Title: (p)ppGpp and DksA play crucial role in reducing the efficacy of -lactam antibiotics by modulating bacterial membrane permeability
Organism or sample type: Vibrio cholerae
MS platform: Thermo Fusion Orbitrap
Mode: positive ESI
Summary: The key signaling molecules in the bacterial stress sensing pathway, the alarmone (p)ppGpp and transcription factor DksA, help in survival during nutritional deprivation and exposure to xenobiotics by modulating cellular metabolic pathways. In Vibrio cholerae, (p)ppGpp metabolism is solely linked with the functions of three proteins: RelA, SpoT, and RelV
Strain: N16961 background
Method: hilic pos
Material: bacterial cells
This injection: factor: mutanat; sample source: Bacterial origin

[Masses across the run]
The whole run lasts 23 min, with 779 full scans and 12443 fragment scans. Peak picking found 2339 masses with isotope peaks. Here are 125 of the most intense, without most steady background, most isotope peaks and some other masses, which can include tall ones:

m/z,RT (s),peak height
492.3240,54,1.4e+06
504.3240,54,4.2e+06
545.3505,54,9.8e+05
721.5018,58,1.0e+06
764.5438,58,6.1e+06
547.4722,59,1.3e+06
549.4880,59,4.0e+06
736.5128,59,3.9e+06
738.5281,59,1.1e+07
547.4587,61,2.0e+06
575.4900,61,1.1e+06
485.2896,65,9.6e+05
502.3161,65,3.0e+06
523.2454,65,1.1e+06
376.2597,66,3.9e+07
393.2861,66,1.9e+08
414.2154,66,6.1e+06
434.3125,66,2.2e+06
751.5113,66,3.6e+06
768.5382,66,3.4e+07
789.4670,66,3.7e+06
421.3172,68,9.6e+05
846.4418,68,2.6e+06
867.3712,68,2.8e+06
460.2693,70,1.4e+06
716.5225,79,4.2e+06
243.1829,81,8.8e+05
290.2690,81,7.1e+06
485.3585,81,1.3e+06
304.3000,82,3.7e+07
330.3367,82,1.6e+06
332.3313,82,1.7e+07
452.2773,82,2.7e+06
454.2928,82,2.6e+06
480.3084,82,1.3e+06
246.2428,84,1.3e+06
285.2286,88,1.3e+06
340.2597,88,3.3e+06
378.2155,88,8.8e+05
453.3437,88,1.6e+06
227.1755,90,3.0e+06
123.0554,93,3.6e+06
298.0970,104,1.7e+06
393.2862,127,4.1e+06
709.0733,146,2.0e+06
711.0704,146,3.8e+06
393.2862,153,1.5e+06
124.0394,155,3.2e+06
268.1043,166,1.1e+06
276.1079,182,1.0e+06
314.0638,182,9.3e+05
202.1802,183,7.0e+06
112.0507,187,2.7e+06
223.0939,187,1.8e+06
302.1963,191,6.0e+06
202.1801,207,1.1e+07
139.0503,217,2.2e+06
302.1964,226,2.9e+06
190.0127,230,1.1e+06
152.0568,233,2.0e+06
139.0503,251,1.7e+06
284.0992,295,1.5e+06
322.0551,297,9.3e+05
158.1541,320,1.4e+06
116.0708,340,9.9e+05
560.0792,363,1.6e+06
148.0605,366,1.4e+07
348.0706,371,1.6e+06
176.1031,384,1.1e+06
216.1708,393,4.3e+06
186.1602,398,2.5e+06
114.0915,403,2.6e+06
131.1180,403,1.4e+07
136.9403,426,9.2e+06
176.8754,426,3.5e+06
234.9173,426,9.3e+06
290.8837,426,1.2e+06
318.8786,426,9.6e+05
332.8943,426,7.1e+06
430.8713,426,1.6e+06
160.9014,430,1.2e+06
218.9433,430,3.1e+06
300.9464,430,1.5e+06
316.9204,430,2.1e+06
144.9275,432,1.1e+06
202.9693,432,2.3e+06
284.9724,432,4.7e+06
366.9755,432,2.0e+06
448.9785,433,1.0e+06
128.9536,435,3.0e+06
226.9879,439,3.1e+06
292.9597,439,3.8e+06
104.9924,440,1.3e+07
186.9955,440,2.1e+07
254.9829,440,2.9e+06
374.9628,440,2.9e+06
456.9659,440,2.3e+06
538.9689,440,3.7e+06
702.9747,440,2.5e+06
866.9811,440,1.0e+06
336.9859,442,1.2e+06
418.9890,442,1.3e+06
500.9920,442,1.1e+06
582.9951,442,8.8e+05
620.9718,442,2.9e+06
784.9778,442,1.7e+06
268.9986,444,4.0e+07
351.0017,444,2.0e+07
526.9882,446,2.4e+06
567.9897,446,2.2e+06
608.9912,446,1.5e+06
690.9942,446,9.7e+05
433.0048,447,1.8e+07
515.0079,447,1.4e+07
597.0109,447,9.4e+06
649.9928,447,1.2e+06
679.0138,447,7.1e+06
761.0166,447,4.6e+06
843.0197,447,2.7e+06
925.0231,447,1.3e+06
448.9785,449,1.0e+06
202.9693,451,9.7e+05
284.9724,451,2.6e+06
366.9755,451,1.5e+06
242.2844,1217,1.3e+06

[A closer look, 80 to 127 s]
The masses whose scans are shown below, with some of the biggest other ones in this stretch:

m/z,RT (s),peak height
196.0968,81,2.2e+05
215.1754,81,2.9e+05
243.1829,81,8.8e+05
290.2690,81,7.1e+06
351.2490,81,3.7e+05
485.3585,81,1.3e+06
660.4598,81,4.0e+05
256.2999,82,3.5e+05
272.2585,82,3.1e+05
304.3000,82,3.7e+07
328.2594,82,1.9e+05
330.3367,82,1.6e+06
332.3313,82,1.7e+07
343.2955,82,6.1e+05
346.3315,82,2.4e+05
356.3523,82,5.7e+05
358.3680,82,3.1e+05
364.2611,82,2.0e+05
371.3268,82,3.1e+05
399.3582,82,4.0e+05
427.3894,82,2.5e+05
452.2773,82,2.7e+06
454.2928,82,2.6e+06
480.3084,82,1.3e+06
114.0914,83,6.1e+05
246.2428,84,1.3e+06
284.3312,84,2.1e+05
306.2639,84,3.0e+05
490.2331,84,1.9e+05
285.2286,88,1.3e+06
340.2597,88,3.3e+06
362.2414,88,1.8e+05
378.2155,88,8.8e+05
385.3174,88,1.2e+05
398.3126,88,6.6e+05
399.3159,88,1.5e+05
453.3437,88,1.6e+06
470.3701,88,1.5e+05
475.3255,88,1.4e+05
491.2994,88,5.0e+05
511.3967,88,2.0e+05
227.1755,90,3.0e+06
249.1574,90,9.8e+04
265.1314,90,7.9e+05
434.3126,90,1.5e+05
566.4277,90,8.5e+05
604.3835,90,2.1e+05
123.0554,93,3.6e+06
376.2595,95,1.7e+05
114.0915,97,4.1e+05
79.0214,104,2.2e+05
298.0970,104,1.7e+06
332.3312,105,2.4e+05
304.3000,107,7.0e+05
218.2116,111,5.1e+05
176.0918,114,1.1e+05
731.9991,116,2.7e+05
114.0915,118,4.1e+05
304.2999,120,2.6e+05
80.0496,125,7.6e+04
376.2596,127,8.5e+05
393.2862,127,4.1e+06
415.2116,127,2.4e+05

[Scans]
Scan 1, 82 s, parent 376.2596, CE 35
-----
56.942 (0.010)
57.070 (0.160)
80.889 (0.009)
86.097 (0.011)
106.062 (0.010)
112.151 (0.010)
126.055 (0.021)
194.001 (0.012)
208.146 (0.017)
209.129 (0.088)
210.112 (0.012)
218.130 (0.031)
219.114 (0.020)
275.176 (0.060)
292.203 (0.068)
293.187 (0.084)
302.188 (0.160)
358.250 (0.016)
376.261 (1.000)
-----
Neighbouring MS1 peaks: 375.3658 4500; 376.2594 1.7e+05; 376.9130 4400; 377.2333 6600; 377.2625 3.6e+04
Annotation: Composition C21H34N3O3+; not identified further. Estimated probability 0.97. Likely class: Benzene and substituted derivatives.
Fragment ions:
57.070 C4H9+
86.097 C5H12N+
126.055 C6H8NO2+
208.146 C11H18N3O+
209.129 C11H17N2O2+
218.130 C12H16N3O+
219.114 C12H15N2O2+
275.176 C16H23N2O2+
292.203 C16H26N3O2+ (C5H8O lost)
293.187 C16H25N2O3+ (C5H9N lost)
302.188 C17H24N3O2+ (C4H10O lost)
358.250 C21H32N3O2+ (H2O lost)
376.261 precursor

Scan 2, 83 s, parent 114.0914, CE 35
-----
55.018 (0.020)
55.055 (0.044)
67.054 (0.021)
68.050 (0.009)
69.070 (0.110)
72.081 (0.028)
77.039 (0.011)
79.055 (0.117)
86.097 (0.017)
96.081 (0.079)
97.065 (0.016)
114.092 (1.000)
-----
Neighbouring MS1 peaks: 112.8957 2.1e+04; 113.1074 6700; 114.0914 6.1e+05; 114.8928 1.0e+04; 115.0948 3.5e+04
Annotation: Composition C6H12NO+; not identified further. Possibly formed in the source. Estimated probability 1.00.
Fragment ions:
55.018 C3H3O+ (C3H9N lost)
55.055 C4H7+ (C2H5NO lost)
67.054 C5H7+ (CH5NO lost)
68.050 C4H6N+ (C2H6O lost)
69.070 C5H9+ (CH3NO lost)
72.081 C4H10N+ (C2H2O lost)
79.055 C6H7+ (H2O + NH3 lost)
86.097 C5H12N+ (CO lost)
96.081 C6H10N+ (H2O lost)
97.065 C6H9O+ (NH3 lost)
114.092 precursor

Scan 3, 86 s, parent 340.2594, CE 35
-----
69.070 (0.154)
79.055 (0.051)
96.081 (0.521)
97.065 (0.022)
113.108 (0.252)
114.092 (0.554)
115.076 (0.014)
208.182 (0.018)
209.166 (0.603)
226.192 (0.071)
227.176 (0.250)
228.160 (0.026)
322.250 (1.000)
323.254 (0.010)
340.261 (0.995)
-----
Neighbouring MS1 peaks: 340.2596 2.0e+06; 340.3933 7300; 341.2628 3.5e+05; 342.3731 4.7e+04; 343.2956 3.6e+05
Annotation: Composition C18H34N3O3+; not identified further. Estimated probability 0.99. Likely class: Lactams.
Fragment ions:
69.070 C5H9+
79.055 C6H7+
96.081 C6H10N+
113.108 C6H13N2+
114.092 C6H12NO+
209.166 C12H21N2O+
226.192 C12H24N3O+
227.176 C12H23N2O2+
322.250 C18H32N3O2+ (H2O lost)
340.261 precursor

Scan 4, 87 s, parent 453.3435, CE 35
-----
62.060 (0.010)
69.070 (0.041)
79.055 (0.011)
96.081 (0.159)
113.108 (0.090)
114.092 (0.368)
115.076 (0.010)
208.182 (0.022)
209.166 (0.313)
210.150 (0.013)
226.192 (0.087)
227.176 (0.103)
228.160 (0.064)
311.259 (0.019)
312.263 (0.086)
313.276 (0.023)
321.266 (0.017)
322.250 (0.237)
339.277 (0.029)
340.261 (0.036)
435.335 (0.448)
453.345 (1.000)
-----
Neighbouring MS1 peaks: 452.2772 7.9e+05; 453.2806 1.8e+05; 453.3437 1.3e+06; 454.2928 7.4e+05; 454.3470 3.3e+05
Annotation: Composition C24H45N4O4+; not identified further. Estimated probability 0.99. Likely class: Lactams.
Fragment ions:
69.070 C5H9+
96.081 C6H10N+
113.108 C6H13N2+
114.092 C6H12NO+
208.182 C12H22N3+
209.166 C12H21N2O+
226.192 C12H24N3O+
227.176 C12H23N2O2+
228.160 C12H22NO3+
311.259 C19H35O3+
313.276 C19H37O3+
322.250 C18H32N3O2+
339.277 C18H35N4O2+
340.261 C18H34N3O3+
435.335 C24H43N4O3+ (H2O lost)
453.345 precursor

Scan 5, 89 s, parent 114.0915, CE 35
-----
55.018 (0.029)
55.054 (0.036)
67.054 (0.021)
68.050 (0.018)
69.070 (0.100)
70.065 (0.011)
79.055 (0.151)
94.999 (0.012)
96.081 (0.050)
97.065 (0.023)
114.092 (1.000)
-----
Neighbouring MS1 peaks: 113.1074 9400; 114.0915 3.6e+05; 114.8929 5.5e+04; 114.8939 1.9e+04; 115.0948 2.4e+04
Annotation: Composition C6H12NO+; not identified further. Estimated probability 1.00.
Fragment ions:
55.018 C3H3O+ (C3H9N lost)
55.054 C4H7+ (C2H5NO lost)
67.054 C5H7+ (CH5NO lost)
68.050 C4H6N+ (C2H6O lost)
69.070 C5H9+ (CH3NO lost)
70.065 C4H8N+ (C2H4O lost)
79.055 C6H7+ (H2O + NH3 lost)
96.081 C6H10N+ (H2O lost)
97.065 C6H9O+ (NH3 lost)
114.092 precursor

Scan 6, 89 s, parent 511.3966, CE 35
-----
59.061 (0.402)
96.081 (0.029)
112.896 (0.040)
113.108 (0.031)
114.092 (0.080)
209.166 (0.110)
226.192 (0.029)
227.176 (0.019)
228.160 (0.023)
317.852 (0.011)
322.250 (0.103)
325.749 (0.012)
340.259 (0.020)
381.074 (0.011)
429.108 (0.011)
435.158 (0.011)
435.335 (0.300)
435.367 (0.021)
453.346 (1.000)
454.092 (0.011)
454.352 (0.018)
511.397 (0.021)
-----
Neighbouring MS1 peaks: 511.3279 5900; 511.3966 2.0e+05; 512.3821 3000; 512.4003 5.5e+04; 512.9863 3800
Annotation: Composition C26H51N6O4+; not identified further. Another ion of the same compound would help confirm this. Estimated probability 0.92.
Fragment ions:
59.061 C2H7N2+
114.092 C6H12NO+
209.166 C12H21N2O+
322.250 C18H32N3O2+
435.335 C24H43N4O3+ (C2H8N2O lost)
453.346 C24H45N4O4+ (C2H6N2 lost)
511.397 precursor

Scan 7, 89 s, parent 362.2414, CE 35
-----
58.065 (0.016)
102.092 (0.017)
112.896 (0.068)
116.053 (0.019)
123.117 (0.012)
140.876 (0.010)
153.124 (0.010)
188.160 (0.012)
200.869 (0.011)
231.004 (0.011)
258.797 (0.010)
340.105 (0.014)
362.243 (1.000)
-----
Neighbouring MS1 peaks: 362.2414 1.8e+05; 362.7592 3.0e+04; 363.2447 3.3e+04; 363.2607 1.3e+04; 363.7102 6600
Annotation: Appears at about the same time as scan 3, and together they fit one molecule, C18H33N3O3, as [M+H]+ there and [M+Na]+ here. The ion is then C18H33N3NaO3+.

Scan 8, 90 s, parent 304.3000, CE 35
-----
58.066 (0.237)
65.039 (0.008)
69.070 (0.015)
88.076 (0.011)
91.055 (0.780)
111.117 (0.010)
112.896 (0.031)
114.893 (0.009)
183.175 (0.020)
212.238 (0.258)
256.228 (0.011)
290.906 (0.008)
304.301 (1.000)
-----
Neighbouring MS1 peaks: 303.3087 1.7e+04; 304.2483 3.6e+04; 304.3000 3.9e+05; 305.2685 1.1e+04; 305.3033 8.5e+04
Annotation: Composition C21H38N+; not identified further. Estimated probability 1.00. Likely class: Benzene and substituted derivatives.
Fragment ions:
58.066 C3H8N+
91.055 C7H7+
212.238 C14H30N+ (C7H8 lost)
304.301 precursor

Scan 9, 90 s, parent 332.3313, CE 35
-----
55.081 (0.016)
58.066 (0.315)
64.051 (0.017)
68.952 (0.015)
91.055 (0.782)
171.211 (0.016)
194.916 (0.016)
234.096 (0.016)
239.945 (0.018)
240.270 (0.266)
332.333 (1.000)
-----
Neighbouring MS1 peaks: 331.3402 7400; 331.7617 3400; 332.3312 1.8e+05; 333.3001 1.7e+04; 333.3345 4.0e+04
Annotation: Composition C23H42N+; not identified further. Estimated probability 1.00. Likely class: Benzene and substituted derivatives.
Fragment ions:
58.066 C3H8N+
91.055 C7H7+
240.270 C16H34N+ (C7H8 lost)
332.333 precursor

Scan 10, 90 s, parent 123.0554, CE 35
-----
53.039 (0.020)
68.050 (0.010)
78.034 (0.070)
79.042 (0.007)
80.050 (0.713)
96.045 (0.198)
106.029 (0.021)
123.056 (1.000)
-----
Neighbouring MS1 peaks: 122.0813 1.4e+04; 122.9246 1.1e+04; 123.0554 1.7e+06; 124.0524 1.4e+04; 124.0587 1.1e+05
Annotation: Level 2: Nicotinamide | C6H6N2O | [M+H]+ | NC(=O)c1cccnc1. Class: Pyridines and derivatives.
Fragment ions:
53.039 C4H5+ (C2H2N2O lost)
68.050 C4H6N+ (C2HNO lost)
78.034 C5H4N+ (CH3NO lost)
80.050 C5H6N+ (HNCO lost)
96.045 C5H6NO+ (HCN lost)
106.029 C6H4NO+ (NH3 lost)
123.056 precursor

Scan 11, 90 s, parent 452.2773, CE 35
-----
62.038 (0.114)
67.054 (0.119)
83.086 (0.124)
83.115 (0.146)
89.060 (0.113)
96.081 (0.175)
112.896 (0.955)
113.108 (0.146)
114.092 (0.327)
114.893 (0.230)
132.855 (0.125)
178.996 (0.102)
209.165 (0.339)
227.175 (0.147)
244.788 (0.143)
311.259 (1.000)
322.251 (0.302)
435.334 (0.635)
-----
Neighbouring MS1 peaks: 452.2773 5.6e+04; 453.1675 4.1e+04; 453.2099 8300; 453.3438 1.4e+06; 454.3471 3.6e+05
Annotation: Level 3: LPE 16:1 | C21H42NO7P | [M+H]+. The chain is known only by its carbons and double bonds.
Fragment ions:
67.054 C5H7+
83.086 C6H11+
89.060 C4H9O2+
96.081 C6H10N+
114.092 C6H12NO+
311.259 C19H35O3+
322.251 C16H37NO3P+

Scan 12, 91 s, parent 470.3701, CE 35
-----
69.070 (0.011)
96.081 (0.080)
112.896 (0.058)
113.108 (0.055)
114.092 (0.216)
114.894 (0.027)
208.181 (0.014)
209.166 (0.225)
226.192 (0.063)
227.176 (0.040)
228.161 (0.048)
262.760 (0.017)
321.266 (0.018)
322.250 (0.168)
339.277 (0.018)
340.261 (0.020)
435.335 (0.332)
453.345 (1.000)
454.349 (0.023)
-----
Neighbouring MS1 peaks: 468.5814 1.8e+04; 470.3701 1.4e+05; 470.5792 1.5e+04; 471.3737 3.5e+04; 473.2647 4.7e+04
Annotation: Appears at about the same time as scan 4, and together they fit one molecule, C24H44N4O4, as [M+H]+ there and [M+NH4]+ here. Tentatively O=C1CCCCCNC(=O)CCCCCNC(=O)CCCCCNC(=O)CCCCCN1 (C24H44N4O4, [M+NH4]+). Estimated probability 0.63. Likely class: Lactams.
Possible structures for C24H44N4O4 [M+NH4]+ (probability):
O=C1CCCCCNC(=O)CCCCCNC(=O)CCCCCNC(=O)CCCCCN1, p=63%
something else, p=37%
Fragment ions:
96.081 C6H10N+
113.108 C6H13N2+
114.092 C6H12NO+
209.166 C12H21N2O+
226.192 C12H24N3O+
228.161 C12H22NO3+
322.250 C18H32N3O2+
435.335 C24H43N4O3+ (H2O + NH3 lost)
453.345 C24H45N4O4+ (NH3 lost)

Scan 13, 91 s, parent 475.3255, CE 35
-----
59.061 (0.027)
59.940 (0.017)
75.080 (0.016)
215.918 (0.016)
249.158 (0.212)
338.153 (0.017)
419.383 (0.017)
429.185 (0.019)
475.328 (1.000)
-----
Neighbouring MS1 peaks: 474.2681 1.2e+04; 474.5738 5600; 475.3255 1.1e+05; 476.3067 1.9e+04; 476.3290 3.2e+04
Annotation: Comes out with scan 12, and the two masses fit one molecule, C24H44N4O4, as [M+NH4]+ there and [M+Na]+ here. The ion is then C24H44N4NaO4+.
Fragment ions:
59.061 C2H7N2+
75.080 C4H11O+
249.158 C12H22N2NaO2+
475.328 precursor

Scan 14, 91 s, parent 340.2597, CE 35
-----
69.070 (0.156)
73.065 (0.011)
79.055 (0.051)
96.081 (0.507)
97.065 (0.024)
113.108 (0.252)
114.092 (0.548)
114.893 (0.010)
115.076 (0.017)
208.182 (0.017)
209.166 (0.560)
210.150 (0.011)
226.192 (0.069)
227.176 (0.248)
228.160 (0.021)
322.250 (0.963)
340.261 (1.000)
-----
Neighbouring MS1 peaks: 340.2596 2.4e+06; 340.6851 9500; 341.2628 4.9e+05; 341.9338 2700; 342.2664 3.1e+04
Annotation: Composition C18H34N3O3+; not identified further. Estimated probability 0.99. Likely class: Lactams.
Fragment ions:
69.070 C5H9+
79.055 C6H7+
96.081 C6H10N+
113.108 C6H13N2+
114.092 C6H12NO+
209.166 C12H21N2O+
226.192 C12H24N3O+
227.176 C12H23N2O2+
322.250 C18H32N3O2+ (H2O lost)
340.261 precursor

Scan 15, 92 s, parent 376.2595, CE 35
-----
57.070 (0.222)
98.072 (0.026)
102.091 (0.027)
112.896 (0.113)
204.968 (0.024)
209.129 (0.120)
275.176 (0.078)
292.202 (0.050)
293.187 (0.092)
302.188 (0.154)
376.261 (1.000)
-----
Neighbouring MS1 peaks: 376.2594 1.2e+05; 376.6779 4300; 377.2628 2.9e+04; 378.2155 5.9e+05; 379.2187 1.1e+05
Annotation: Composition C21H34N3O3+; not identified further. Estimated probability 0.97. Likely class: Benzene and substituted derivatives.
Fragment ions:
57.070 C4H9+
98.072 C4H8N3+
102.091 C5H12NO+
209.129 C11H17N2O2+
275.176 C16H23N2O2+
292.202 C16H26N3O2+ (C5H8O lost)
293.187 C16H25N2O3+ (C5H9N lost)
302.188 C17H24N3O2+ (C4H10O lost)
376.261 precursor

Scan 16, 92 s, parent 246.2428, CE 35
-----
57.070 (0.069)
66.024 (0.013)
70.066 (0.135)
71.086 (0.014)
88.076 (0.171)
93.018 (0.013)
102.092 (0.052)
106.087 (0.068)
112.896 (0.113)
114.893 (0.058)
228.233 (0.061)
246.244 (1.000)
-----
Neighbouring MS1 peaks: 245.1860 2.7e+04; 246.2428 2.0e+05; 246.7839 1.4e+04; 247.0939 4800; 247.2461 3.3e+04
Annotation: Composition C14H32NO2+; not identified further. Estimated probability 1.00. Likely class: Fatty Acyls.
Fragment ions:
57.070 C4H9+
71.086 C5H11+
228.233 C14H30NO+ (H2O lost)
246.244 precursor

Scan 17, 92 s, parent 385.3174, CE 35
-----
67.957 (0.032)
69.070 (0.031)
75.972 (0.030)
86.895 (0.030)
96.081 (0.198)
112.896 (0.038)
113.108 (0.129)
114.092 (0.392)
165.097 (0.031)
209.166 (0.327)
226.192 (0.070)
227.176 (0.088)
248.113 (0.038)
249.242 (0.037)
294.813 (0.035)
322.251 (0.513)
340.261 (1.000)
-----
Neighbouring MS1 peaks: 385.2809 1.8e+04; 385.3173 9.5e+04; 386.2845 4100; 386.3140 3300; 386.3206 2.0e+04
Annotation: Precursor loses C2H7N to 340.261. Formula candidates: C20H41N4O3+, score 0.88. The first would be C20H40N4O3 as [M+H]+. Under C20H41N4O3+: assigned product ions: 340.261 C18H34N3O3+, 322.251 C18H32N3O2+, 227.176 C12H23N2O2+, 226.192 C12H24N3O+, 209.166 C12H21N2O+, 114.092 C6H12NO+, 113.108 C6H13N2+, 96.081 C6H10N+. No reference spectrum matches.

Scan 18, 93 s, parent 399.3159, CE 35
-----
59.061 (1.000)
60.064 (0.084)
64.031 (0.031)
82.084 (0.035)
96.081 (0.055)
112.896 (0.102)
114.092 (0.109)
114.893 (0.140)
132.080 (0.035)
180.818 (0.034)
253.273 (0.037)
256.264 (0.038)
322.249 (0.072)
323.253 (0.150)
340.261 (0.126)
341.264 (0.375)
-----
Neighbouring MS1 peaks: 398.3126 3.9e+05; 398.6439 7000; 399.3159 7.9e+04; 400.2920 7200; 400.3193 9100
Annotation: No confident formula. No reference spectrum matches.

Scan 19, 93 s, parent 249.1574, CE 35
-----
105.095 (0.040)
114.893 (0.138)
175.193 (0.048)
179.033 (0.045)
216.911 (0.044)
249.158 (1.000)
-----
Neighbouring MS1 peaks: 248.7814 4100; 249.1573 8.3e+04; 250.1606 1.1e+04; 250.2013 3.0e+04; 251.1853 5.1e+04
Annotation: Composition C12H22N2NaO2+; not identified further. Another ion of the same compound would help confirm this.

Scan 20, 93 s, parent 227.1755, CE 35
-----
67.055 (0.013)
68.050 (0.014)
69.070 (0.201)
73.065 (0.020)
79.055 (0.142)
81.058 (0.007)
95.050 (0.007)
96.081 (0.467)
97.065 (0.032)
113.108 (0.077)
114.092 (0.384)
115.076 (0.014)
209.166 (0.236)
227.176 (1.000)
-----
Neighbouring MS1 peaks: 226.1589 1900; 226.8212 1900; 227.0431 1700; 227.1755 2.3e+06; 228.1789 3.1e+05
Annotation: Comes out with scan 3, whose fragments include this mass, so it may be a piece broken off in the ion source. From this scan alone: Composition C12H23N2O2+; not identified further. Estimated probability 0.99.
Fragment ions:
69.070 C5H9+
73.065 C4H9O+
79.055 C6H7+
96.081 C6H10N+
97.065 C6H9O+
113.108 C6H13N2+
114.092 C6H12NO+
209.166 C12H21N2O+ (H2O lost)
227.176 precursor

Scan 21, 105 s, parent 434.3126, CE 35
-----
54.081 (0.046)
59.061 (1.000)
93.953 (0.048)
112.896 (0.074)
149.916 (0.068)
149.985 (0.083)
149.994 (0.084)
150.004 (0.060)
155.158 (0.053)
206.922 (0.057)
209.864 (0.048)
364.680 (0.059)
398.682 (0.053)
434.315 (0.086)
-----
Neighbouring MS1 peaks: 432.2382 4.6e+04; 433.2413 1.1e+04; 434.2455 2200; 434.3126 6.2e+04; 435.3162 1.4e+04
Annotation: Composition C23H40N5O3+; not identified further. Another ion of the same compound would help confirm this. Estimated probability 0.92.
Fragment ions:
59.061 C2H7N2+
434.315 precursor

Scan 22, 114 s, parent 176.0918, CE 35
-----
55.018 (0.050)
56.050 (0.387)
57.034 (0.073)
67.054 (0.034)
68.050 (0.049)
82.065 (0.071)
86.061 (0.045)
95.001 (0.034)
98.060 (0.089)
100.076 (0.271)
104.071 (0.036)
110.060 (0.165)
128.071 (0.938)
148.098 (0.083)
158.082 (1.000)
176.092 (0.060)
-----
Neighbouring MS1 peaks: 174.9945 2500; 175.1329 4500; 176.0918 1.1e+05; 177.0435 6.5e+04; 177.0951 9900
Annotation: Likely formula C7H13NO4 ([M+H]+, ion C7H14NO4+). Estimated probability 0.93.
Fragment ions:
55.018 C3H3O+
56.050 C3H6N+
57.034 C3H5O+
68.050 C4H6N+
82.065 C5H8N+ (C2H6O4 lost)
86.061 C4H8NO+ (C3H6O3 lost)
98.060 C5H8NO+ (C2H6O3 lost)
100.076 C5H10NO+ (C2H4O3 lost)
110.060 C6H8NO+
128.071 C6H10NO2+ (CH4O2 lost)
148.098 C6H14NO3+ (CO lost)
158.082 C7H12NO3+ (H2O lost)
176.092 precursor

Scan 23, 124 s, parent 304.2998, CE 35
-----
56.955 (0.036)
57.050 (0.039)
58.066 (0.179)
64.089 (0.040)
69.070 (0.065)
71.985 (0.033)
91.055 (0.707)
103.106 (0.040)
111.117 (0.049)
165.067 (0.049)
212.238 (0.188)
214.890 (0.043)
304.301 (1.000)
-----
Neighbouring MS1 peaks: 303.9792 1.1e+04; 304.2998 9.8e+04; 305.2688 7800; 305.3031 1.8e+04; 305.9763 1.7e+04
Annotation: Benzododecinium, CCCCCCCCCCCC[N+](C)(C)Cc1ccccc1 or a close isomer (C21H38N, [M]+). Estimated probability 0.94. Likely class: Benzene and substituted derivatives.
Fragment ions:
58.066 C3H8N+
69.070 C5H9+
91.055 C7H7+
111.117 C8H15+
212.238 C14H30N+ (C7H8 lost)
304.301 precursor

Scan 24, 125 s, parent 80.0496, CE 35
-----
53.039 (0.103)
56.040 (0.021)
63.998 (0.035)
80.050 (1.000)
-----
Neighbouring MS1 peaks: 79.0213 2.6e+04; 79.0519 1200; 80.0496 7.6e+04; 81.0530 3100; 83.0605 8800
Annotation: Composition C5H6N+; not identified further. Possibly formed in the source. Estimated probability 0.99.
Fragment ions:
53.039 C4H5+ (HCN lost)
80.050 precursor

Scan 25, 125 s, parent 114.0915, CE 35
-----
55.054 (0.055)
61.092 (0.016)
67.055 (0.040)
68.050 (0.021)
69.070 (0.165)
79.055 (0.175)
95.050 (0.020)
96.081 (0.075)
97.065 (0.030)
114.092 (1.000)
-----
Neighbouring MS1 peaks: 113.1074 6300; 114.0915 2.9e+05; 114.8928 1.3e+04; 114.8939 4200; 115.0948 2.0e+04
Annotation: Composition C6H12NO+; not identified further. Estimated probability 1.00.
Fragment ions:
55.054 C4H7+ (C2H5NO lost)
67.055 C5H7+ (CH5NO lost)
68.050 C4H6N+ (C2H6O lost)
69.070 C5H9+ (CH3NO lost)
79.055 C6H7+ (H2O + NH3 lost)
96.081 C6H10N+ (H2O lost)
97.065 C6H9O+ (NH3 lost)
114.092 precursor

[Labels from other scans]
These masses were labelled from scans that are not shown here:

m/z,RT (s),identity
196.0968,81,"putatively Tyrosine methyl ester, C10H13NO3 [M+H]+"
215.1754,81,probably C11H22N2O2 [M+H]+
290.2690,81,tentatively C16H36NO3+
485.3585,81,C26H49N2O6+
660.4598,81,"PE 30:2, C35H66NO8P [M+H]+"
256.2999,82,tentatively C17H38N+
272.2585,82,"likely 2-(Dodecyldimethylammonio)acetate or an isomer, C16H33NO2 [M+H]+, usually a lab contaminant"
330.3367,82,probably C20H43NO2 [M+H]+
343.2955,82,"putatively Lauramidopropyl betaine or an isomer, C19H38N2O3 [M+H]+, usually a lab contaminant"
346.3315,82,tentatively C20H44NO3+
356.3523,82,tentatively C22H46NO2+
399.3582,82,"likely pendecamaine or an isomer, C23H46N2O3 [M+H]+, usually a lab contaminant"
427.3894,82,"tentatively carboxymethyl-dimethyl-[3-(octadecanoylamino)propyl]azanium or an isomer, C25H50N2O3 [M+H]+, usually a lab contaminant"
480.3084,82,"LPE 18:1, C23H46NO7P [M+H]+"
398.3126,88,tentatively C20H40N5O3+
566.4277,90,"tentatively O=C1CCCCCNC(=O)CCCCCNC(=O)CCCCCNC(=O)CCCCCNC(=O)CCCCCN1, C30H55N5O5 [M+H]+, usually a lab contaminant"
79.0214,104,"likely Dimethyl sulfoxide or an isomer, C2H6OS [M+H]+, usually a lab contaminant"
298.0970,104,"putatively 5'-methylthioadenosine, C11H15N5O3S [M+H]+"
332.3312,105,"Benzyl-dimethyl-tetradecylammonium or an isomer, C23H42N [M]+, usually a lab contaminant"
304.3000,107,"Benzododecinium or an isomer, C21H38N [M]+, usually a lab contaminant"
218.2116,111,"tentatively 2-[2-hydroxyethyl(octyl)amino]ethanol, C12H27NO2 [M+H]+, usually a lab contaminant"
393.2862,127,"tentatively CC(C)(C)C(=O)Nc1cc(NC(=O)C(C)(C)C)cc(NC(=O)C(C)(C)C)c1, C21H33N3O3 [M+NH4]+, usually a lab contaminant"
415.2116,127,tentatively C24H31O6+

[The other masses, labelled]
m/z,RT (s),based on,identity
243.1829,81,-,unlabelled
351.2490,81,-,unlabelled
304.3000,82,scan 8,C21H38N+
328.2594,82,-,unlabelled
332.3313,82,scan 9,C23H42N+
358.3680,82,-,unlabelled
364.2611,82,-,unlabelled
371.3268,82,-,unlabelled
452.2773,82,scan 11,"LPE 16:1, C21H42NO7P [M+H]+"
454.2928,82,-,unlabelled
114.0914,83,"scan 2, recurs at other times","C6H12NO+ (perhaps background, or a peak's tail)"
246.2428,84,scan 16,C14H32NO2+
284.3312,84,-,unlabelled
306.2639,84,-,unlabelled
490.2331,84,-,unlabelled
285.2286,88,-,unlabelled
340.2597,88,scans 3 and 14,"C18H34N3O3+, which with 362.2414, 378.2155 and 227.1755 fits [M+H]+ of C18H33N3O3"
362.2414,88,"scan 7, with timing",probably [M+Na]+ of the molecule that gives 340.2597 (C18H33N3O3)
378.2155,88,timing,probably [M+K]+ of the molecule that gives 340.2597 (C18H33N3O3)
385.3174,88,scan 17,unlabelled
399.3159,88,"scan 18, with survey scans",probably an isotope peak of 398.3126
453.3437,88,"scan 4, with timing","probably [M+H]+ of the molecule that gives 470.3701 (tentatively O=C1CCCCCNC(=O)CCCCCNC(=O)CCCCCNC(=O)CCCCCN1), usually a lab contaminant"
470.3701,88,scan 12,"tentatively O=C1CCCCCNC(=O)CCCCCNC(=O)CCCCCNC(=O)CCCCCN1, C24H44N4O4 [M+NH4]+, usually a lab contaminant"
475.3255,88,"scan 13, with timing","probably [M+Na]+ of the molecule that gives 470.3701 (tentatively O=C1CCCCCNC(=O)CCCCCNC(=O)CCCCCNC(=O)CCCCCN1), usually a lab contaminant"
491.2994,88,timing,"probably [M+K]+ of the molecule that gives 470.3701 (tentatively O=C1CCCCCNC(=O)CCCCCNC(=O)CCCCCNC(=O)CCCCCN1), usually a lab contaminant"
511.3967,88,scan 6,probably C26H51N6O4+
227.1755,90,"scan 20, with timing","C12H23N2O2+, probably an in-source fragment of the molecule that gives 340.2597 (C18H33N3O3)"
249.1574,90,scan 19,"probably C12H22N2NaO2+, which with 265.1314 fits [M+Na]+ of C12H22N2O2"
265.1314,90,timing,probably [M+K]+ of the molecule that gives 249.1574 (C12H22N2O2)
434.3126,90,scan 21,probably C23H40N5O3+
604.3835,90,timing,"probably [M+K]+ of the molecule that gives 566.4277 (C30H55N5O5), usually a lab contaminant"
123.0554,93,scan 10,"putatively Nicotinamide, C6H6N2O [M+H]+"
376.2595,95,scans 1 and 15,C21H34N3O3+
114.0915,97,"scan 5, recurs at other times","C6H12NO+ (perhaps background, or a peak's tail)"
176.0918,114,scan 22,probably C7H13NO4 [M+H]+
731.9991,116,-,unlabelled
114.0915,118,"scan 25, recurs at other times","C6H12NO+ (perhaps background, or a peak's tail)"
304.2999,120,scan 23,"Benzododecinium or an isomer, C21H38N [M]+, usually a lab contaminant"
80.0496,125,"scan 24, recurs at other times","C5H6N+ (perhaps background, or a peak's tail)"
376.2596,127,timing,"probably [M+H]+ of the molecule that gives 393.2862 (C21H33N3O3), usually a lab contaminant"

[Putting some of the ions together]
- At 88 s, 4 masses probably come from one molecule, tentatively O=C1CCCCCNC(=O)CCCCCNC(=O)CCCCCNC(=O)CCCCCN1 (C24H44N4O4), usually a lab contaminant: 470.3701 [M+NH4]+, 453.3437 [M+H]+, 475.3255 [M+Na]+ and 491.2994 [M+K]+.
- At 88 s, 4 masses probably come from one molecule, C18H33N3O3: 340.2597 [M+H]+, 362.2414 [M+Na]+, 378.2155 [M+K]+ and 227.1755 fragment.
- At 90 s, 2 masses probably come from one molecule, tentatively O=C1CCCCCNC(=O)CCCCCNC(=O)CCCCCNC(=O)CCCCCNC(=O)CCCCCN1 (C30H55N5O5), usually a lab contaminant: 566.4277 [M+H]+ and 604.3835 [M+K]+.
- At 90 s, 2 masses probably come from one molecule, C12H22N2O2: 249.1574 [M+Na]+ and 265.1314 [M+K]+.
- At 127 s, 2 masses probably come from one molecule, tentatively CC(C)(C)C(=O)Nc1cc(NC(=O)C(C)(C)C)cc(NC(=O)C(C)(C)C)c1 (C21H33N3O3), usually a lab contaminant: 393.2862 [M+NH4]+ and 376.2596 [M+H]+.